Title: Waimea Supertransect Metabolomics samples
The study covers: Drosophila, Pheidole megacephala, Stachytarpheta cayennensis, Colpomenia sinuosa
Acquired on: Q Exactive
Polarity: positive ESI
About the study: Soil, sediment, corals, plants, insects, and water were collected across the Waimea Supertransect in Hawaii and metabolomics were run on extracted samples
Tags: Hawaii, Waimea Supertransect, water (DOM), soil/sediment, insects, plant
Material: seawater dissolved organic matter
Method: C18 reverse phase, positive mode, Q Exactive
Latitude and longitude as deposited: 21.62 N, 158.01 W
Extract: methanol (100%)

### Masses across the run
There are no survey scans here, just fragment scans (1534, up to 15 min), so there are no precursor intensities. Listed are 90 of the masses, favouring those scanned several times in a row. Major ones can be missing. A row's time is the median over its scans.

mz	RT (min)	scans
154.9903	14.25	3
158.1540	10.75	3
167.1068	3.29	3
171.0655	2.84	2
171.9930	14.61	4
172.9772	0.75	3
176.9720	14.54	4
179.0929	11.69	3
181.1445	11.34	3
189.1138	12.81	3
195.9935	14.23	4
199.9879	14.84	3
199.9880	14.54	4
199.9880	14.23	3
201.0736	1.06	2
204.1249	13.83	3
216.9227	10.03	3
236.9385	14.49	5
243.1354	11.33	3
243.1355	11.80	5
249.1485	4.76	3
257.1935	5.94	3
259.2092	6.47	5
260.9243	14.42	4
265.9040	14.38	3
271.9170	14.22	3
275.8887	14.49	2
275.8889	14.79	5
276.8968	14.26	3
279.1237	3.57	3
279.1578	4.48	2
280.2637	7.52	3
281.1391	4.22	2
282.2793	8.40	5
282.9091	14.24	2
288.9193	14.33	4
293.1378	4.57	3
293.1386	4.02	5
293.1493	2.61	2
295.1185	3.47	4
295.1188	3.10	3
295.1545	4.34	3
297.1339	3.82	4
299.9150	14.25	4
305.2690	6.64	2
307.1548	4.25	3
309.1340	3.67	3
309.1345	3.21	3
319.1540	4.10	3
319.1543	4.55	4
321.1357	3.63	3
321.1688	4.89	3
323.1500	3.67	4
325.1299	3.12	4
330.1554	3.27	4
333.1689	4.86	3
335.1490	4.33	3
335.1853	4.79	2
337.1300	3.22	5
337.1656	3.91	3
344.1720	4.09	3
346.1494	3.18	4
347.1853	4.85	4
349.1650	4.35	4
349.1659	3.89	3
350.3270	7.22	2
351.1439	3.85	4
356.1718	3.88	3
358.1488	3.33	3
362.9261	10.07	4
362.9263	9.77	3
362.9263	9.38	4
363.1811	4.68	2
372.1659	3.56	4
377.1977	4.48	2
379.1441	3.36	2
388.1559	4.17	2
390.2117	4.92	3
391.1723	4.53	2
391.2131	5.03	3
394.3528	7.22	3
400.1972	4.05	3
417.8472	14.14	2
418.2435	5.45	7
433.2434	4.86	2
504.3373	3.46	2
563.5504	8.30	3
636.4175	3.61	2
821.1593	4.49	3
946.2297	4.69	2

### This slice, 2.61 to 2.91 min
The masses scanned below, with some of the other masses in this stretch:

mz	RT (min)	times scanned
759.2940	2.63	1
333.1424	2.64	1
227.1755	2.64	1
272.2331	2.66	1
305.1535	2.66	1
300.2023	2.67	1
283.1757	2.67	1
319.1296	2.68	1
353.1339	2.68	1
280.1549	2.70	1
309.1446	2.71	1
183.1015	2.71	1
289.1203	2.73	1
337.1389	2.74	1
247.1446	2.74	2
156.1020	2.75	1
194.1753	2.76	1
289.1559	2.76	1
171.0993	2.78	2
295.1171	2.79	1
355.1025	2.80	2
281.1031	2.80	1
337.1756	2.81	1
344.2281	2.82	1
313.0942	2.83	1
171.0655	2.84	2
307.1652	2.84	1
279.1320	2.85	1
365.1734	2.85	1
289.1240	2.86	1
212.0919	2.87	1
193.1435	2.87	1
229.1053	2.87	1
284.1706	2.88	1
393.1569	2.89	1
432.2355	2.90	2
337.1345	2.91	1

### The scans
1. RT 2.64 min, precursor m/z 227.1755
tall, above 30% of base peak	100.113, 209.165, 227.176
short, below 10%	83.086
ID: Ion formula C12H23N2O2+; adduct and structure open.
Annotated peaks:
m/z 227.176 C12H23N2O2+ precursor
m/z 209.165 C12H21N2O+ (loss of H2O)
m/z 100.113 C6H14N+
m/z 83.086 C6H11+

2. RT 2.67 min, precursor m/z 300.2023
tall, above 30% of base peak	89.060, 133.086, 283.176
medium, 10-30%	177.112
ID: Best structure, with high confidence: Hexaethylene glycol, OCCOCCOCCOCCOCCOCCO (C12H26O7, [M+NH4]+). Class: Organooxygen compounds.
Candidates for C12H26O7 [M+NH4]+, with the chance of each:
Hexaethylene glycol, OCCOCCOCCOCCOCCOCCO: 0.95
something else: 0.05
Annotated peaks:
m/z 283.176 C12H27O7+ (loss of NH3)
m/z 133.086 C6H13O3+ from *CCOCCOCCO
m/z 89.060 C4H9O2+ from *CCOCCO

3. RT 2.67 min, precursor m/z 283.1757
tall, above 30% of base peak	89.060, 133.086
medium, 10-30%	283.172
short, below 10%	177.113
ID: Comes out with scan 2, and the two masses fit one molecule, C12H26O7, as [M+NH4]+ there and [M+H]+ here. [M+H]+ of C12H26O7, probably Hexaethylene glycol, OCCOCCOCCOCCOCCOCCO. Class: Organooxygen compounds.
Candidates for C12H26O7 [M+H]+, with the chance of each:
Hexaethylene glycol, OCCOCCOCCOCCOCCOCCO: 0.80
something else: 0.20
Annotated peaks:
m/z 177.113 C8H17O4+ from *CCOCCOCCOCCO
m/z 133.086 C6H13O3+ from *CCOCCOCCO
m/z 89.060 C4H9O2+ from *CCOCCO

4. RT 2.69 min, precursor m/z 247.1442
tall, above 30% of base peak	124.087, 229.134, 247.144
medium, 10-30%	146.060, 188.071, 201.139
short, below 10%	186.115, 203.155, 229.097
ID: Tentative composition C14H19N2O2+. This spectrum alone may not be enough to confirm it.
Annotated peaks:
m/z 247.144 C14H19N2O2+ precursor
m/z 229.134 C14H17N2O+ (loss of H2O)
m/z 203.155 C13H19N2+ (loss of CO2)
m/z 201.139 C13H17N2+ (loss of CH2O2)
m/z 188.071 C11H10NO2+ (loss of C3H9N)
m/z 146.060 C9H8NO+

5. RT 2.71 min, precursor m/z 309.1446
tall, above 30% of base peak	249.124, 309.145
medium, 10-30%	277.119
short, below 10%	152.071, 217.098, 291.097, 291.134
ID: Likely formula C15H20N2O5 ([M+H]+, ion C15H21N2O5+).
Annotated peaks:
m/z 309.145 C15H21N2O5+ precursor
m/z 291.134 C15H19N2O4+ (loss of H2O)
m/z 277.119 C14H17N2O4+ (loss of CH4O)
m/z 249.124 C13H17N2O3+ (loss of C2H4O2)
m/z 217.098 C12H13N2O2+ (loss of C3H8O3)
m/z 152.071 C8H10NO2+

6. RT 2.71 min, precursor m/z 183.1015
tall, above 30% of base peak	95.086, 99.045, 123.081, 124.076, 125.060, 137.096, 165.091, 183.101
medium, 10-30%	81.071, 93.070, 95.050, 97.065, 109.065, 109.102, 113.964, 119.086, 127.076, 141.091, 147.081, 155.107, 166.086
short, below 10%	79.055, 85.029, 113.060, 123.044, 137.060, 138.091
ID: Ion formula C10H15O3+; adduct and structure open.
Annotated peaks:
m/z 183.101 C10H15O3+ precursor
m/z 165.091 C10H13O2+ (loss of H2O)
m/z 155.107 C9H15O2+ (loss of CO)
m/z 147.081 C10H11O+ (loss of 2 H2O)
m/z 141.091 C8H13O2+ (loss of C2H2O)
m/z 137.096 C9H13O+ (loss of CH2O2)
m/z 137.060 C8H9O2+ (loss of C2H6O)
m/z 127.076 C7H11O2+ (loss of C3H4O)
m/z 125.060 C7H9O2+ (loss of C3H6O)
m/z 123.081 C8H11O+ (loss of C2H4O2)
m/z 123.044 C7H7O2+ (loss of C3H8O)
m/z 119.086 C9H11+ (loss of CH2O2 + H2O)
m/z 113.060 C6H9O2+ (loss of C4H6O)
m/z 109.102 C8H13+ (loss of C2H2O3)
m/z 109.065 C7H9O+ (loss of C3H6O2)
m/z 99.045 C5H7O2+ (loss of C5H8O)
m/z 97.065 C6H9O+ (loss of C4H6O2)
m/z 95.086 C7H11+ (loss of C3H4O3)
m/z 95.050 C6H7O+ (loss of C4H8O2)
m/z 93.070 C7H9+ (loss of C3H6O3)
m/z 85.029 C4H5O2+ (loss of C6H10O)
m/z 81.071 C6H9+
m/z 79.055 C6H7+

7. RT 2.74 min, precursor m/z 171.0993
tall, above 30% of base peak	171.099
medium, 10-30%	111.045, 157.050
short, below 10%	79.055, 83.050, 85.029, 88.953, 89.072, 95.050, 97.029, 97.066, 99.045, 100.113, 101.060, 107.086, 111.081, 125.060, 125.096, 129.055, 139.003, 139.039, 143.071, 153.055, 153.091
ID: Fragments with one fitting formula: 125.060 C7H9O2+, 111.045 C6H7O2+, 101.060 C5H9O2+, 97.066 C6H9O+, 97.029 C5H5O2+.

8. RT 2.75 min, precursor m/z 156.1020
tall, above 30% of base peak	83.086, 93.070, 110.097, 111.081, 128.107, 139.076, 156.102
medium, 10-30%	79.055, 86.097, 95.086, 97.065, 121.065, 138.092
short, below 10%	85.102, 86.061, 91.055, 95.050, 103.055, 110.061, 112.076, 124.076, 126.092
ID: Ion formula C8H14NO2+; adduct and structure open.
Annotated peaks:
m/z 156.102 C8H14NO2+ precursor
m/z 139.076 C8H11O2+ (loss of NH3)
m/z 138.092 C8H12NO+ (loss of H2O)
m/z 128.107 C7H14NO+ (loss of CO)
m/z 126.092 C7H12NO+ (loss of CH2O)
m/z 124.076 C7H10NO+ (loss of CH4O)
m/z 121.065 C8H9O+ (loss of H2O + NH3)
m/z 112.076 C6H10NO+ (loss of C2H4O)
m/z 111.081 C7H11O+ (loss of CH3NO)
m/z 110.097 C7H12N+ (loss of CH2O2)
m/z 110.061 C6H8NO+ (loss of C2H6O)
m/z 103.055 C8H7+ (loss of 2 H2O + NH3)
m/z 97.065 C6H9O+ (loss of C2H5NO)
m/z 95.086 C7H11+ (loss of CH3NO2)
m/z 95.050 C6H7O+ (loss of C2H7NO)
m/z 93.070 C7H9+ (loss of CH5NO2)
m/z 91.055 C7H7+
m/z 86.097 C5H12N+ (loss of C3H2O2)
m/z 86.061 C4H8NO+ (loss of C4H6O)
m/z 85.102 C6H13+ (loss of C2HNO2)
m/z 83.086 C6H11+ (loss of C2H3NO2)
m/z 79.055 C6H7+ (loss of C2H7NO2)

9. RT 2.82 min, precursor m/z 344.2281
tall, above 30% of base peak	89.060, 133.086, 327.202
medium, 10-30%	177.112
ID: Best structure, with high confidence: heptaethylene glycol, OCCOCCOCCOCCOCCOCCOCCO (C14H30O8, [M+NH4]+). Class: Organooxygen compounds.
Candidates for C14H30O8 [M+NH4]+, with the chance of each:
heptaethylene glycol, OCCOCCOCCOCCOCCOCCOCCO: 0.96
something else: 0.04
Annotated peaks:
m/z 327.202 C14H31O8+ (loss of NH3)
m/z 177.112 C8H17O4+ from *CCOCCOCCOCCO
m/z 133.086 C6H13O3+ from *CCOCCOCCO
m/z 89.060 C4H9O2+ from *CCOCCO

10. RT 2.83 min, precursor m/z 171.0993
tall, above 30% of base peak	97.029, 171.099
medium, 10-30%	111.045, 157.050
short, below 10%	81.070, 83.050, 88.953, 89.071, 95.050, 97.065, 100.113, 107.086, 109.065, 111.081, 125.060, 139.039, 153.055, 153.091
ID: Fragments with one fitting formula: 111.045 C6H7O2+, 97.029 C5H5O2+, 95.050 C6H7O+.

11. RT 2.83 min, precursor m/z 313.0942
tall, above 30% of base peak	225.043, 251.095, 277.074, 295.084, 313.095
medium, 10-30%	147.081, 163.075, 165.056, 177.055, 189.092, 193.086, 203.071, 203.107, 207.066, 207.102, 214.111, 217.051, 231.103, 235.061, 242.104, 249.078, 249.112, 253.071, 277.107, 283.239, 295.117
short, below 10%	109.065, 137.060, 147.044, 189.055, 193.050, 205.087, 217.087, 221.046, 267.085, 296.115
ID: Neutral losses: H2O to 295.084, 2 H2O to 277.074, CH2O2 + H2O to 249.078.

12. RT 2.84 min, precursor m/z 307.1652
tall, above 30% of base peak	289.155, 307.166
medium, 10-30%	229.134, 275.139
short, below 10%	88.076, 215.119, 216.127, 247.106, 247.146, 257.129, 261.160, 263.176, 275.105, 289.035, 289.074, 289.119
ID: Ion formula C16H23N2O4+; adduct and structure open.

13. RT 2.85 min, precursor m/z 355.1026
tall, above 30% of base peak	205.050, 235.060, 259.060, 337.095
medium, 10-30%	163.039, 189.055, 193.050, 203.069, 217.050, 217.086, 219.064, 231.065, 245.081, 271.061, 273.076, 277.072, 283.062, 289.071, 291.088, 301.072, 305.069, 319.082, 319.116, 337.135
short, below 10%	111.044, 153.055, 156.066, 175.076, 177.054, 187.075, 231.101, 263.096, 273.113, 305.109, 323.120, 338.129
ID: Tentatively Biflorin, Cc1cc(=O)c2c(O)c(C3OC(CO)C(O)C(O)C3O)c(O)cc2o1 (C16H18O9, [M+H]+).
Candidates for C16H18O9 [M+H]+, with the chance of each:
Biflorin, Cc1cc(=O)c2c(O)c(C3OC(CO)C(O)C(O)C3O)c(O)cc2o1: 0.57
Isobiflorin, Cc1cc(=O)c2c(O)cc(O)c(C3OC(CO)C(O)C(O)C3O)c2o1: 0.05
something else: 0.38
Annotated peaks:
m/z 319.082 C16H15O7+ (loss of 2 H2O)
m/z 301.072 C16H13O6+ (loss of 3 H2O)
m/z 291.088 C15H15O6+ (loss of CH2O2 + H2O)
m/z 289.071 C15H13O6+
m/z 283.062 C16H11O5+
m/z 277.072 C14H13O6+ (loss of C2H6O3)
m/z 271.061 C15H11O5+
m/z 245.081 C14H13O4+
m/z 235.060 C12H11O5+
m/z 217.086 C13H13O3+
m/z 217.050 C12H9O4+
m/z 205.050 C11H9O4+
m/z 193.050 C10H9O4+
m/z 189.055 C11H9O3+
m/z 187.075 C12H11O2+
m/z 175.076 C11H11O2+
m/z 153.055 C8H9O3+
m/z 111.044 C6H7O2+

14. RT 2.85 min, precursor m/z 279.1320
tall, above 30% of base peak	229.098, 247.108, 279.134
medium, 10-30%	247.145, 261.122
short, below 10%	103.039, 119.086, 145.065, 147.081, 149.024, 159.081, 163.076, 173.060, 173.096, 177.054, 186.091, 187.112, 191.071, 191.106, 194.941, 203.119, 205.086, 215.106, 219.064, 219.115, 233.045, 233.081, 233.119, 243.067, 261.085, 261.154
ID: Neutral losses: H2O to 261.122, CH4O to 247.108. Fragments with one fitting formula: 103.039 C4H7O3+.

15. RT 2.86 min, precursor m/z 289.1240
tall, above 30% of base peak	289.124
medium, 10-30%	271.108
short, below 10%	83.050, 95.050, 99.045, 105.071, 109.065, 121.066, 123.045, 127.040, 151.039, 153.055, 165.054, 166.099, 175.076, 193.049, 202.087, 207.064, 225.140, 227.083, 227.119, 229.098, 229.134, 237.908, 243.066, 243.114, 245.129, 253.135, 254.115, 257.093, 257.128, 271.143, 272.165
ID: Fragments with one fitting formula: 127.040 C6H7O3+, 83.050 C5H7O+.

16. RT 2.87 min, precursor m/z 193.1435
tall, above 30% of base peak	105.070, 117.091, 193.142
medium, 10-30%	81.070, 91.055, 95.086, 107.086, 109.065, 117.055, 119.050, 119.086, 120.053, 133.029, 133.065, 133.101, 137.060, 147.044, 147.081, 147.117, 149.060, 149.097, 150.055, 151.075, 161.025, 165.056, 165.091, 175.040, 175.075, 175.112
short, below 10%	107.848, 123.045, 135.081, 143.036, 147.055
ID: Likely formula C9H20O4 ([M+H]+, ion C9H21O4+).

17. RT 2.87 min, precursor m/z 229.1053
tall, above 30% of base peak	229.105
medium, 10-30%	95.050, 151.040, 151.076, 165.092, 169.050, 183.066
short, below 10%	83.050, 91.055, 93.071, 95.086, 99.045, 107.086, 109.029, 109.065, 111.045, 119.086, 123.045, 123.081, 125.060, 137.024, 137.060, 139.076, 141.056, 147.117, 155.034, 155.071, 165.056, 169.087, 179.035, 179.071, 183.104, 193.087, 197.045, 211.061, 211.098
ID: Tentative composition C9H18NaO5+. This spectrum alone may not be enough to confirm it.
Annotated peaks:
m/z 229.105 C9H18NaO5+ precursor
m/z 169.087 C9H13O3+
m/z 155.071 C8H11O3+
m/z 151.076 C9H11O2+
m/z 141.056 C7H9O3+
m/z 139.076 C8H11O2+
m/z 137.060 C8H9O2+
m/z 125.060 C7H9O2+
m/z 123.081 C8H11O+
m/z 123.045 C7H7O2+
m/z 119.086 C9H11+
m/z 111.045 C6H7O2+
m/z 109.065 C7H9O+
m/z 109.029 C6H5O2+
m/z 107.086 C8H11+
m/z 99.045 C5H7O2+
m/z 95.086 C7H11+
m/z 95.050 C6H7O+
m/z 93.071 C7H9+
m/z 91.055 C7H7+
m/z 83.050 C5H7O+

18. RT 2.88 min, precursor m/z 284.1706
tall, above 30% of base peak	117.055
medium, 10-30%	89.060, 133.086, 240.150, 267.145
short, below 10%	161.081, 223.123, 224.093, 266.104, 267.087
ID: Tentatively COC(=O)COCCOCCOCCOCCO (C11H22O7, [M+NH4]+).
Candidates for C11H22O7 [M+NH4]+, with the chance of each:
COC(=O)COCCOCCOCCOCCO: 0.66
something else: 0.34
Annotated peaks:
m/z 267.145 C11H23O7+ (loss of NH3)
m/z 133.086 C6H13O3+
m/z 117.055 C5H9O3+
m/z 89.060 C4H9O2+

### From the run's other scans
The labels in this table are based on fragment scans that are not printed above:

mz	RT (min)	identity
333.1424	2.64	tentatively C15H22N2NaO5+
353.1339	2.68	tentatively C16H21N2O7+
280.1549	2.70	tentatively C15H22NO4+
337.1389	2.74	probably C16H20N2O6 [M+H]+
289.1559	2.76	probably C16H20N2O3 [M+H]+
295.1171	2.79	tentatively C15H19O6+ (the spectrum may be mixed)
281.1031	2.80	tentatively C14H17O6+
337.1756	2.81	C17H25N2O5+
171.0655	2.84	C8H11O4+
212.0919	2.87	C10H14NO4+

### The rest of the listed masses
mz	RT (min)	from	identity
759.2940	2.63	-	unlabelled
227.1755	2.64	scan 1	C12H23N2O2+
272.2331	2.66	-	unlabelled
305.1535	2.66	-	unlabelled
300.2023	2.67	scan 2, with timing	probably [M+NH4]+ of the molecule that gives 283.1757 (likely Hexaethylene glycol), usually a lab contaminant
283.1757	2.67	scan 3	likely Hexaethylene glycol, C12H26O7 [M+H]+, usually a lab contaminant
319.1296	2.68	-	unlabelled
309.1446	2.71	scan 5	probably C15H20N2O5 [M+H]+
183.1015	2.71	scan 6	C10H15O3+
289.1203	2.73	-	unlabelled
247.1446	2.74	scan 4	tentatively C14H19N2O2+
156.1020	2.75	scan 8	C8H14NO2+
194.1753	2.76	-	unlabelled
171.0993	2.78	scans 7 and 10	unlabelled
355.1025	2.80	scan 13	tentatively Biflorin, C16H18O9 [M+H]+
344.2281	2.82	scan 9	heptaethylene glycol, C14H30O8 [M+NH4]+, usually a lab contaminant
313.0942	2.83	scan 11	unlabelled
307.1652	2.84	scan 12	probably C16H23N2O4+
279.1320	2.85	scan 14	unlabelled
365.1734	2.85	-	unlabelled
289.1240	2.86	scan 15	unlabelled
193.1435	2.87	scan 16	probably C9H20O4 [M+H]+
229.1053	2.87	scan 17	tentatively C9H18NaO5+
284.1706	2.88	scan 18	tentatively COC(=O)COCCOCCOCCOCCO, C11H22O7 [M+NH4]+, usually a lab contaminant
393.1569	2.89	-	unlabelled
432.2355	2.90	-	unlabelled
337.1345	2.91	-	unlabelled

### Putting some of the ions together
- At 2.67 min, 2 masses probably come from one molecule, likely Hexaethylene glycol (C12H26O7), usually a lab contaminant: 283.1757 [M+H]+ and 300.2023 [M+NH4]+.